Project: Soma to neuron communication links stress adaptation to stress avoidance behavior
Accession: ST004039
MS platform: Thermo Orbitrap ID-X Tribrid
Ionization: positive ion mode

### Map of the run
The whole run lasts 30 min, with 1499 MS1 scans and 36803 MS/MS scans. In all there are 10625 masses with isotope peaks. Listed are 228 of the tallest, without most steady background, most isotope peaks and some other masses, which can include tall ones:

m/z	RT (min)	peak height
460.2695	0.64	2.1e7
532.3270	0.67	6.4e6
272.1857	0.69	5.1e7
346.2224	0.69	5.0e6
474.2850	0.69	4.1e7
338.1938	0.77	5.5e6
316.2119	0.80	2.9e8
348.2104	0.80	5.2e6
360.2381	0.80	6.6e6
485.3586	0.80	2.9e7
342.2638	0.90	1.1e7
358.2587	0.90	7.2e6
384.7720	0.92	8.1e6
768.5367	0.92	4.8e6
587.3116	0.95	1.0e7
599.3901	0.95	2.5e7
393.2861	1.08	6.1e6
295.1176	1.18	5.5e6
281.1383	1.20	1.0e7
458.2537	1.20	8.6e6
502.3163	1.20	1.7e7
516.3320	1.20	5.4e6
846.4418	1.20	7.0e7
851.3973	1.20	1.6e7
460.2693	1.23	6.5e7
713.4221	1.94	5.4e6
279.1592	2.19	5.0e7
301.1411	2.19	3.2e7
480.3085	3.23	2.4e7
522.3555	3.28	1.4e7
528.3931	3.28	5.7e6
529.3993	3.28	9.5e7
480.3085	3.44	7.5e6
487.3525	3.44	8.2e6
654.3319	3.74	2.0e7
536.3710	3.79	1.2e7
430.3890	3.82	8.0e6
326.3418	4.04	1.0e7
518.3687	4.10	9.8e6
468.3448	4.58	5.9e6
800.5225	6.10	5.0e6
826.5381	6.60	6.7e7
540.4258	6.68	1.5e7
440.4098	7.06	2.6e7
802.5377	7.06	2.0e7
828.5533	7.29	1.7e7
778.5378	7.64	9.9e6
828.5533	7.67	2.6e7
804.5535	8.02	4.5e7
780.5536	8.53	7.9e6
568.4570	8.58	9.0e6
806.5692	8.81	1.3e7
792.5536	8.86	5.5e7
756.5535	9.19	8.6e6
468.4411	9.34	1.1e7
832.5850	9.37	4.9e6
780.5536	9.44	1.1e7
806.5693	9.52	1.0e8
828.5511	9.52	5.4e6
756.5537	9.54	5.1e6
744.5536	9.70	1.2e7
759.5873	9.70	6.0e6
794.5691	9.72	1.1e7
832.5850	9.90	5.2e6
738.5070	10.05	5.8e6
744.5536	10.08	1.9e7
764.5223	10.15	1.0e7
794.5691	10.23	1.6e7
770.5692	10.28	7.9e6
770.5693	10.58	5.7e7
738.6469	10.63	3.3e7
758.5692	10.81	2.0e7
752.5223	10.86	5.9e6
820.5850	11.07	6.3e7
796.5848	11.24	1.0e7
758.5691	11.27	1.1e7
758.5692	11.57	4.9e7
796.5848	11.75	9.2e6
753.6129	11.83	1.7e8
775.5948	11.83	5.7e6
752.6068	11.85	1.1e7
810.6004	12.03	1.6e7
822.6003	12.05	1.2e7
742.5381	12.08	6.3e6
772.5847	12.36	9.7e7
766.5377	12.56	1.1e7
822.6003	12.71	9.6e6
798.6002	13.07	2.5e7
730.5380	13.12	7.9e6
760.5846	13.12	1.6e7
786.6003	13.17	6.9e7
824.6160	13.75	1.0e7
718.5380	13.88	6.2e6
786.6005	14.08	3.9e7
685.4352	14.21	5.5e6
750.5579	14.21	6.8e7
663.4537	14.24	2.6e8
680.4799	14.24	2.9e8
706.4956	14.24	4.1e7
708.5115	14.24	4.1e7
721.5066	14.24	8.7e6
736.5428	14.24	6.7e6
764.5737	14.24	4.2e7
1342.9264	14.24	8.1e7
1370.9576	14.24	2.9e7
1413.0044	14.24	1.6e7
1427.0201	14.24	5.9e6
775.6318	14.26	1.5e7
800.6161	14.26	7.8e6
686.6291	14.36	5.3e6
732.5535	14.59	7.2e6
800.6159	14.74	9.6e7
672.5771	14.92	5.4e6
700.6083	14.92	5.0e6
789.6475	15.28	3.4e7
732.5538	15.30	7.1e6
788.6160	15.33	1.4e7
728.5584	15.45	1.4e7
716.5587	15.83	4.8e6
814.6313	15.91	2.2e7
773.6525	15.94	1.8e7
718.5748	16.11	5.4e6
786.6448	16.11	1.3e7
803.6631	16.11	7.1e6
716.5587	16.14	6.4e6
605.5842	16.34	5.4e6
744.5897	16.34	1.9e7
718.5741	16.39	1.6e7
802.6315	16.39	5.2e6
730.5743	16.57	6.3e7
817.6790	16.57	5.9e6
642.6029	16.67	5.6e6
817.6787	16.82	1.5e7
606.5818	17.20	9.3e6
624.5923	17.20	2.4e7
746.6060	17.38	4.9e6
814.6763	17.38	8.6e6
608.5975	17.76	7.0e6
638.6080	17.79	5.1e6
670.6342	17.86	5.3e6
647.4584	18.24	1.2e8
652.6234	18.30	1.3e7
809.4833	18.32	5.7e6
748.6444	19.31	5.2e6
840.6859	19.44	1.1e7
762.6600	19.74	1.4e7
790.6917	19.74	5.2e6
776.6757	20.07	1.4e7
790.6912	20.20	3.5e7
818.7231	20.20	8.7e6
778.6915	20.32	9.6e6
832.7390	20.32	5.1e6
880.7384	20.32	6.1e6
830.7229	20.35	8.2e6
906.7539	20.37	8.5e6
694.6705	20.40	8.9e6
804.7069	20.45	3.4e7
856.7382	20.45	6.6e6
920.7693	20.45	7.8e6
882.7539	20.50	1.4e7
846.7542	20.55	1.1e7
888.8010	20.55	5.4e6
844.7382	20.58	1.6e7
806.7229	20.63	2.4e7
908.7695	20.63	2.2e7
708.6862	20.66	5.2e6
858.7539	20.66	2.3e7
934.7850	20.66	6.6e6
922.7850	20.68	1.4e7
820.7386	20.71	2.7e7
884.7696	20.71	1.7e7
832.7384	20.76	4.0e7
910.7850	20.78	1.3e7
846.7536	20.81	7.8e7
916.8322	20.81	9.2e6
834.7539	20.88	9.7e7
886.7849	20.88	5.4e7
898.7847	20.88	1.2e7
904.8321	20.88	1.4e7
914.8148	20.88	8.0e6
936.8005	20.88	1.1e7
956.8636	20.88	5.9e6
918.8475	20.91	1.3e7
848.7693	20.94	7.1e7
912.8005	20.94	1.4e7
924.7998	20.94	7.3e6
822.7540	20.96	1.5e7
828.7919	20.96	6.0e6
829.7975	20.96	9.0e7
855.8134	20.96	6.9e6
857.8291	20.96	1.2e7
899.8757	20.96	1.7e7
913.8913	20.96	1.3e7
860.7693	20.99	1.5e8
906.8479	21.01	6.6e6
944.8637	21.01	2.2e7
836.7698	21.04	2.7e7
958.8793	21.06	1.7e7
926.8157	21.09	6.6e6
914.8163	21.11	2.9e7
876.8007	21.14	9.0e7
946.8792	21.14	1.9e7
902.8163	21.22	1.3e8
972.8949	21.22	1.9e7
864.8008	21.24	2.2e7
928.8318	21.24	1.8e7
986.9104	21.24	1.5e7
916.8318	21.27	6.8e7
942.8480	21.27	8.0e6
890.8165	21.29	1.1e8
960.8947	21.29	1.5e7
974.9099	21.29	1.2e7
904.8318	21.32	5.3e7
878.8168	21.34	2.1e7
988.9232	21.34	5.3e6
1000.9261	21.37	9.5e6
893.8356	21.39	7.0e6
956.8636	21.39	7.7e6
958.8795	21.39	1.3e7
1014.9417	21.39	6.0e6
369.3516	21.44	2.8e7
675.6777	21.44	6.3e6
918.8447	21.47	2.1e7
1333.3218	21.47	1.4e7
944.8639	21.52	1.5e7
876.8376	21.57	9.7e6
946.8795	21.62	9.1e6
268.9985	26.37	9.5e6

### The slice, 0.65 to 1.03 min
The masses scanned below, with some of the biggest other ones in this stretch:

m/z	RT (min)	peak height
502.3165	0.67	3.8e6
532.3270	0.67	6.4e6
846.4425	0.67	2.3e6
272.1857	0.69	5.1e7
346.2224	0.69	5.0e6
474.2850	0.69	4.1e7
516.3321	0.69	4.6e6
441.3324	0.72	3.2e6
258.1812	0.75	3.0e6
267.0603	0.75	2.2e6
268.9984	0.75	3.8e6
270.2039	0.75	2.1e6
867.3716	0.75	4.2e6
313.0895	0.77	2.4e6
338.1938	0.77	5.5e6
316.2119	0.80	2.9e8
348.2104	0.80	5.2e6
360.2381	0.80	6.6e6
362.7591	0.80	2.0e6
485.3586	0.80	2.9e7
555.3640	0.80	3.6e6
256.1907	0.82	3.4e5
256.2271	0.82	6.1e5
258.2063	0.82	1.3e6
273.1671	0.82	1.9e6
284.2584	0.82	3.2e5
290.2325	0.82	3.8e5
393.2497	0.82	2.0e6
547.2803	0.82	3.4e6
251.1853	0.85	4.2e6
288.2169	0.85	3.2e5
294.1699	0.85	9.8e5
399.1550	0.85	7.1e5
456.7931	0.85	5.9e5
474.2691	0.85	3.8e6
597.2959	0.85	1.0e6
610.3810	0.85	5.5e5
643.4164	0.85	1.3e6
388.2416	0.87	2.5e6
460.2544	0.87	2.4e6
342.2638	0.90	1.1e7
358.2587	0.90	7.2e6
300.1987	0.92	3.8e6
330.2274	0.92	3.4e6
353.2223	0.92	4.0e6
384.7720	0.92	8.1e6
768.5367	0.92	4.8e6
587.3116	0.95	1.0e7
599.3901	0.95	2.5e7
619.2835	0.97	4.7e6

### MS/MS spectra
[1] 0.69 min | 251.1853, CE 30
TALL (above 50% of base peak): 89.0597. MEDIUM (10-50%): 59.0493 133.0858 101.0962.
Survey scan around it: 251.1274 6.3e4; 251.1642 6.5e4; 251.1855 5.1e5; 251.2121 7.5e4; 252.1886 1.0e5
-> Likely formula C12H26O5 ([M+H]+, ion C12H27O5+). Likely class: Organooxygen compounds.
Candidates for C12H26O5 [M+H]+, with the chance of each:
  Tetraethyleneglycol monobutyl ether, CCCCOCCOCCOCCOCCO, p=0.06
  2-[2-[2-(1-propoxypropan-2-yloxy)ethoxy]ethoxy]ethanol, CCCOCC(C)OCCOCCOCCO, p=0.06
  CCCOCCCOCCOCCOCCO (in silico), p=0.04
  none of these, p=0.84
Annotated peaks:
  59.0493 = C3H7O+
  89.0597 = C4H9O2+
  101.0962 = C6H13O+
  133.0858 = C6H13O3+

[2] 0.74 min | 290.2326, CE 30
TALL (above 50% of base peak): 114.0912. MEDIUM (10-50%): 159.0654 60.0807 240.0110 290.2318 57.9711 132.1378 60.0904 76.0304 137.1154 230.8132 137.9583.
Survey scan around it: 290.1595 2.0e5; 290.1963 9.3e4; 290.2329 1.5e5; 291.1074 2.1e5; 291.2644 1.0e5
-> Best ion formula, uncertain: C15H32NO4+. The spectrum may be mixed.
Annotated peaks:
  60.0807 = C3H10N+
  76.0304 = C6H4+•
  114.0912 = C6H12NO+
  132.1378 = C7H18NO+
  159.0654 = C7H11O4+
  290.2318 = C15H32NO4+ (precursor)

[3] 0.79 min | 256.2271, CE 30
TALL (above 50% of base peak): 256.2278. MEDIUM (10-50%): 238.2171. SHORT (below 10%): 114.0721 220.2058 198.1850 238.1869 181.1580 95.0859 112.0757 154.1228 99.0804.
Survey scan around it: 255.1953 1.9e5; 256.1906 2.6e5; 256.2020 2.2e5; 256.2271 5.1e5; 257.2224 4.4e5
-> The ion is C15H30NO2+.
Annotated peaks:
  95.0859 = C7H11+
  99.0804 = C6H11O+
  112.0757 = C6H10NO+
  154.1228 = C9H16NO+
  181.1580 = C12H21O+
  198.1850 = C12H24NO+
  220.2058 = C15H26N+
  238.2171 = C15H28NO+
  256.2278 = C15H30NO2+ (precursor)

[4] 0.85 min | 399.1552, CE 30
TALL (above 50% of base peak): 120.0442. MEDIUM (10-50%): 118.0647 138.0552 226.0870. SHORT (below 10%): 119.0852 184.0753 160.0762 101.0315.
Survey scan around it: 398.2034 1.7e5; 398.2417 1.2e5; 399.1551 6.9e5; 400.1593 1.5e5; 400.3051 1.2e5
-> [M+H]+ of C21H22N2O6; best candidate, uncertain: Nc1ccccc1C(=O)OCC1OC(n2ccc3ccccc32)C(O)C(O)C1O.
Candidates for C21H22N2O6 [M+H]+, with the chance of each:
  Nc1ccccc1C(=O)OCC1OC(n2ccc3ccccc32)C(O)C(O)C1O, p=0.66
  none of these, p=0.34
Annotated peaks:
  118.0647 = C8H8N+
  119.0852 = C9H11+
  120.0442 = C7H6NO+
  138.0552 = C7H8NO2+
  184.0753 = C12H10NO+

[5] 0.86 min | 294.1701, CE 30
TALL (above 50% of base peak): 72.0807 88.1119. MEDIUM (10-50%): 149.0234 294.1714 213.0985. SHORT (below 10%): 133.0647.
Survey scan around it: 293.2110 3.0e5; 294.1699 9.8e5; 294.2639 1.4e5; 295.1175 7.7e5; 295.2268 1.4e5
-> The ion is C16H24NO4+. Another ion of the same compound would help confirm this.
Annotated peaks:
  133.0647 = C9H9O+
  149.0234 = C8H5O3+
  213.0985 = C10H15NO4+•
  294.1714 = C16H24NO4+ (precursor)

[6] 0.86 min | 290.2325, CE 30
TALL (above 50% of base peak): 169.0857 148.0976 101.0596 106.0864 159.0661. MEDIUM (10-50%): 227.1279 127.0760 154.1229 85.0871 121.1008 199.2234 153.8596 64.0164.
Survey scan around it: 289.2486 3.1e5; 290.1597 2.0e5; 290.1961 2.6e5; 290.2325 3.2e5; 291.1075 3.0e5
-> The ion is C15H32NO4+. Another ion of the same compound would help confirm this. The spectrum may be mixed.

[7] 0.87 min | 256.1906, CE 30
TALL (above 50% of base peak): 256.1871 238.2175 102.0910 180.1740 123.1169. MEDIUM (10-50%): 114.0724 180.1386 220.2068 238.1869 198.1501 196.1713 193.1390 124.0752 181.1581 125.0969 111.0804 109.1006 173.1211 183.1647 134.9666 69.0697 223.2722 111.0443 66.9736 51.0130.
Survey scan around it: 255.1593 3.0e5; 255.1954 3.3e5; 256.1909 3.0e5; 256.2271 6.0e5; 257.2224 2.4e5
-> Best ion formula, uncertain: C14H26NO3+. The spectrum may be mixed.
Annotated peaks:
  69.0697 = C5H9+
  102.0910 = C5H12NO+
  109.1006 = C8H13+
  111.0443 = C6H7O2+
  111.0804 = C7H11O+
  123.1169 = C9H15+
  124.0752 = C7H10NO+
  125.0969 = C8H13O+
  180.1386 = C11H18NO+
  180.1740 = C12H22N+
  181.1581 = C12H21O+

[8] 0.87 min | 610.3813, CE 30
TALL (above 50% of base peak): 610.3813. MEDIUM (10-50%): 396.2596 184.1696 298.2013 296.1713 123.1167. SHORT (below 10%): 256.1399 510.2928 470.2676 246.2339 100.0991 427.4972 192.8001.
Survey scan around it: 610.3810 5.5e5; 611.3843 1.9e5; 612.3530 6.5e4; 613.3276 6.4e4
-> Best ion formula, uncertain: C26H58NO14+. What was isolated is the M+2 isotope of that ion.

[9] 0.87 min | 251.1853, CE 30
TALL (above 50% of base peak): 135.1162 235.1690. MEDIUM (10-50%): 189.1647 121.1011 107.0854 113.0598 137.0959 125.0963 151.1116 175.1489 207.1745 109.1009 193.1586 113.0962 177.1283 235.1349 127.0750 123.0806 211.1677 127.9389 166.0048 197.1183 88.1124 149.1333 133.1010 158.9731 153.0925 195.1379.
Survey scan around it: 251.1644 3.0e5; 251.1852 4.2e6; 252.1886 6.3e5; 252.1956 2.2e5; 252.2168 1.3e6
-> Best ion formula, uncertain: C12H27O5+.
Annotated peaks:
  107.0854 = C8H11+
  109.1009 = C8H13+
  113.0598 = C6H9O2+
  113.0962 = C7H13O+
  121.1011 = C9H13+
  123.0806 = C8H11O+
  125.0963 = C8H13O+
  127.0750 = C7H11O2+
  133.1010 = C10H13+
  135.1162 = C10H15+
  137.0959 = C9H13O+
  151.1116 = C10H15O+

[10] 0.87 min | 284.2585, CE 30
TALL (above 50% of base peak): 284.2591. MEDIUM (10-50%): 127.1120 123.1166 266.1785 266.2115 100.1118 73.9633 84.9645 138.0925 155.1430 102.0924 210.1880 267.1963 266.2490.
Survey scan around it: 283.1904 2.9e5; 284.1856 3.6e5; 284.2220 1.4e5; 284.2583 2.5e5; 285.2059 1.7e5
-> Best ion formula, uncertain: C17H34NO2+. The spectrum may be mixed.

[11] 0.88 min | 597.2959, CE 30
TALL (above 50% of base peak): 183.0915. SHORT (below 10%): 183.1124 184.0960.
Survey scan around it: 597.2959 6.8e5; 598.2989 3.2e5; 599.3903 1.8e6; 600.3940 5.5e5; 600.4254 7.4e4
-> Candidate ion formulas, none certain: C34H43F2N2O3S+, score 0.47.

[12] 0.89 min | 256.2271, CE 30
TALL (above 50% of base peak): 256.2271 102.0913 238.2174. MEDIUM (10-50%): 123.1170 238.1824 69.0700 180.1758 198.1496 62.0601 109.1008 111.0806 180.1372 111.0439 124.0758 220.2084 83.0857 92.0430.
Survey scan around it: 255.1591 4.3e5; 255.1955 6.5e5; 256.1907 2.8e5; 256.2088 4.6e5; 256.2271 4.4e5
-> The ion is C15H30NO2+.
Annotated peaks:
  62.0601 = C2H8NO+
  69.0700 = C5H9+
  83.0857 = C6H11+
  102.0913 = C5H12NO+
  109.1008 = C8H13+
  111.0439 = C6H7O2+
  111.0806 = C7H11O+
  123.1170 = C9H15+
  124.0758 = C7H10NO+
  198.1496 = C11H20NO2+
  256.2271 = C15H30NO2+ (precursor)

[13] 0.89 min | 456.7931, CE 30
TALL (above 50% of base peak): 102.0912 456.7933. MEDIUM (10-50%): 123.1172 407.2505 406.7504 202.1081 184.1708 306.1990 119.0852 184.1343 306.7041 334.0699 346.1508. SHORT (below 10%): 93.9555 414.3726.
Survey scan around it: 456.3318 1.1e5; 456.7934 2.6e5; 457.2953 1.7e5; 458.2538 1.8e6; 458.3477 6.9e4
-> Fragments with one fitting formula: 119.0852 C9H11+, 102.0912 C5H12NO+. The spectrum may be mixed.

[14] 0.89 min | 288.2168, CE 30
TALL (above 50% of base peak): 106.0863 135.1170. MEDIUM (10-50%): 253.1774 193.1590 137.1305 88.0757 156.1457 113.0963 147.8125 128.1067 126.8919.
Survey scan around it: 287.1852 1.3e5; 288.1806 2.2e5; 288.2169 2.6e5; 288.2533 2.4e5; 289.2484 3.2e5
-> Best ion formula, uncertain: C15H30NO4+. The spectrum may be mixed.
Annotated peaks:
  88.0757 = C4H10NO+
  106.0863 = C4H12NO2+
  113.0963 = C7H13O+
  128.1067 = C7H14NO+
  135.1170 = C10H15+
  193.1590 = C13H21O+

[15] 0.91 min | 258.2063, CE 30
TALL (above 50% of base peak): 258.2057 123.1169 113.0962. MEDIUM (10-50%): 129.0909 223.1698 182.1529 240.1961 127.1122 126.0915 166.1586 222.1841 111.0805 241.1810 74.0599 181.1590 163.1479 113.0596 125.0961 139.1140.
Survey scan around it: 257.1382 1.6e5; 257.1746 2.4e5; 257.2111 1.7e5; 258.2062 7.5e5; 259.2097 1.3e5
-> The ion is C14H28NO3+.
Annotated peaks:
  74.0599 = C3H8NO+
  111.0805 = C7H11O+
  113.0596 = C6H9O2+
  113.0962 = C7H13O+
  123.1169 = C9H15+
  125.0961 = C8H13O+
  126.0915 = C7H12NO+
  127.1122 = C8H15O+
  129.0909 = C7H13O2+
  163.1479 = C12H19+
  166.1586 = C11H20N+
  181.1590 = C12H21O+
  182.1529 = C11H20NO+
  222.1841 = C14H24NO+
  223.1698 = C14H23O2+
  240.1961 = C14H26NO2+
  258.2057 = C14H28NO3+ (precursor)

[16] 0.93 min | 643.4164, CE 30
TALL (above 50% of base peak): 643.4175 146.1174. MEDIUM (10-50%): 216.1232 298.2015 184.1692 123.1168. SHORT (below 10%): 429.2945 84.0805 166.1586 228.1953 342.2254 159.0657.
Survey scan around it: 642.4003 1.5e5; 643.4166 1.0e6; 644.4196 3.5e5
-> Best ion formula, uncertain: C33H59N2O10+.
Annotated peaks:
  84.0805 = C5H10N+
  123.1168 = C9H15+
  146.1174 = C7H16NO2+
  166.1586 = C11H20N+
  184.1692 = C11H22NO+
  216.1232 = C10H18NO4+
  228.1953 = C13H26NO2+
  298.2015 = C16H28NO4+
  429.2945 = C22H41N2O6+
  643.4175 = C33H59N2O10+ (precursor)

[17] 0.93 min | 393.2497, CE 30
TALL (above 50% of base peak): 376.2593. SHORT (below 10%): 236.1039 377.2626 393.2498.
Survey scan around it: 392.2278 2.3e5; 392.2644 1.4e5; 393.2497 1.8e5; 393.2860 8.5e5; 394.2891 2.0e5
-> The ion is C20H33N4O4+. This scan alone may not settle the call. Much of the strong signal is not assigned to this ion. The spectrum may be mixed.

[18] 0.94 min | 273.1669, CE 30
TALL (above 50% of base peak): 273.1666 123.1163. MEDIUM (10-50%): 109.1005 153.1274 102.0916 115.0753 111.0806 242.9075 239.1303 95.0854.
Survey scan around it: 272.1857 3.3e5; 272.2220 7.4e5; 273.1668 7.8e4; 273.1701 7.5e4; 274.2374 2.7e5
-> This mass peaks at the same time as that of scan 1, and the two masses fit one molecule, C12H26O5, as [M+H]+ there and [M+Na]+ here. So this ion is probably C12H26NaO5+.
Annotated peaks:
  95.0854 = C7H11+
  109.1005 = C8H13+
  111.0806 = C7H11O+
  115.0753 = C6H11O2+
  123.1163 = C9H15+
  153.1274 = C10H17O+
  273.1666 = C12H26NaO5+ (precursor)

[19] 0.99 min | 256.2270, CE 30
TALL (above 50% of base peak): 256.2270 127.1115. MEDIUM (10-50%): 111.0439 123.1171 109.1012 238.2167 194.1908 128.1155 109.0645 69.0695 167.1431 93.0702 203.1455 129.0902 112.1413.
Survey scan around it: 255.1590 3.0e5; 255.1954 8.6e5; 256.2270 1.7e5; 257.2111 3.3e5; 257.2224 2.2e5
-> Best ion formula, uncertain: C15H30NO2+. The spectrum may be mixed.
Annotated peaks:
  69.0695 = C5H9+
  93.0702 = C7H9+
  109.0645 = C7H9O+
  109.1012 = C8H13+
  111.0439 = C6H7O2+
  123.1171 = C9H15+
  127.1115 = C8H15O+
  129.0902 = C7H13O2+
  167.1431 = C11H19O+
  194.1908 = C13H24N+
  238.2167 = C15H28NO+
  256.2270 = C15H30NO2+ (precursor)

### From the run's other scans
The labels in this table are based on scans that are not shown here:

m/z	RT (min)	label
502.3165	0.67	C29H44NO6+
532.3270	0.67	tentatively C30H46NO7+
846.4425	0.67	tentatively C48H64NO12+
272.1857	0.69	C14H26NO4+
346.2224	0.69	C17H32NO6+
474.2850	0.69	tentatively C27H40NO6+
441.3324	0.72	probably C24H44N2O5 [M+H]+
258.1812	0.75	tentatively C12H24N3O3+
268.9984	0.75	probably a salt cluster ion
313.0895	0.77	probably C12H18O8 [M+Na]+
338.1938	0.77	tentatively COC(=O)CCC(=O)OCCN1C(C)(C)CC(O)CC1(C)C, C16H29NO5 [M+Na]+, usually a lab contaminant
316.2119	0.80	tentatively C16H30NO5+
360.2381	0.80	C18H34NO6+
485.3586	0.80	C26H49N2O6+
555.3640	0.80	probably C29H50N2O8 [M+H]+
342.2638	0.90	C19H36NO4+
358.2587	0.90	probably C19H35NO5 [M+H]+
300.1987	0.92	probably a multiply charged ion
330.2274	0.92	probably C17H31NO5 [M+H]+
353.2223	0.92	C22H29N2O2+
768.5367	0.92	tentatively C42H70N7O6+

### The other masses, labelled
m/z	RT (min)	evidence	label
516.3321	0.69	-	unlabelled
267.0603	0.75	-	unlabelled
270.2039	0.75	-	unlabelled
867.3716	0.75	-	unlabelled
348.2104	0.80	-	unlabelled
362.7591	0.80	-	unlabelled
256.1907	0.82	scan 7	tentatively C14H26NO3+ (the spectrum may be mixed)
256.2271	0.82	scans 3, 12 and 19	C15H30NO2+
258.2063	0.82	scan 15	C14H28NO3+
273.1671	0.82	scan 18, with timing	probably [M+Na]+ of the molecule that gives 251.1853 (C12H26O5)
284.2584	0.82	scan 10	tentatively C17H34NO2+ (the spectrum may be mixed)
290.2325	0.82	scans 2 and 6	tentatively C15H32NO4+ (the spectrum may be mixed)
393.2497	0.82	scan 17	probably C20H33N4O4+ (the spectrum may be mixed)
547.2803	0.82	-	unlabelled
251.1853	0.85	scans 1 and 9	probably C12H26O5 [M+H]+
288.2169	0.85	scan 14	tentatively C15H30NO4+ (the spectrum may be mixed)
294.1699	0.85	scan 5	probably C16H24NO4+
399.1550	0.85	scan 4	tentatively Nc1ccccc1C(=O)OCC1OC(n2ccc3ccccc32)C(O)C(O)C1O, C21H22N2O6 [M+H]+
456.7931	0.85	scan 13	unlabelled
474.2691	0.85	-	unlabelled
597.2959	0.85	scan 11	unlabelled
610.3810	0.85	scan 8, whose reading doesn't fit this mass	unlabelled
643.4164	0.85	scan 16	tentatively C33H59N2O10+
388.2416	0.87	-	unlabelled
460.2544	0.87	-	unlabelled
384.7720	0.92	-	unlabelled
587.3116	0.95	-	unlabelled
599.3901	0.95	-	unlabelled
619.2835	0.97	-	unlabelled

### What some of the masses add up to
- At 0.85 min, 2 masses probably come from one molecule, C12H26O5: 251.1853 [M+H]+ and 273.1671 [M+Na]+.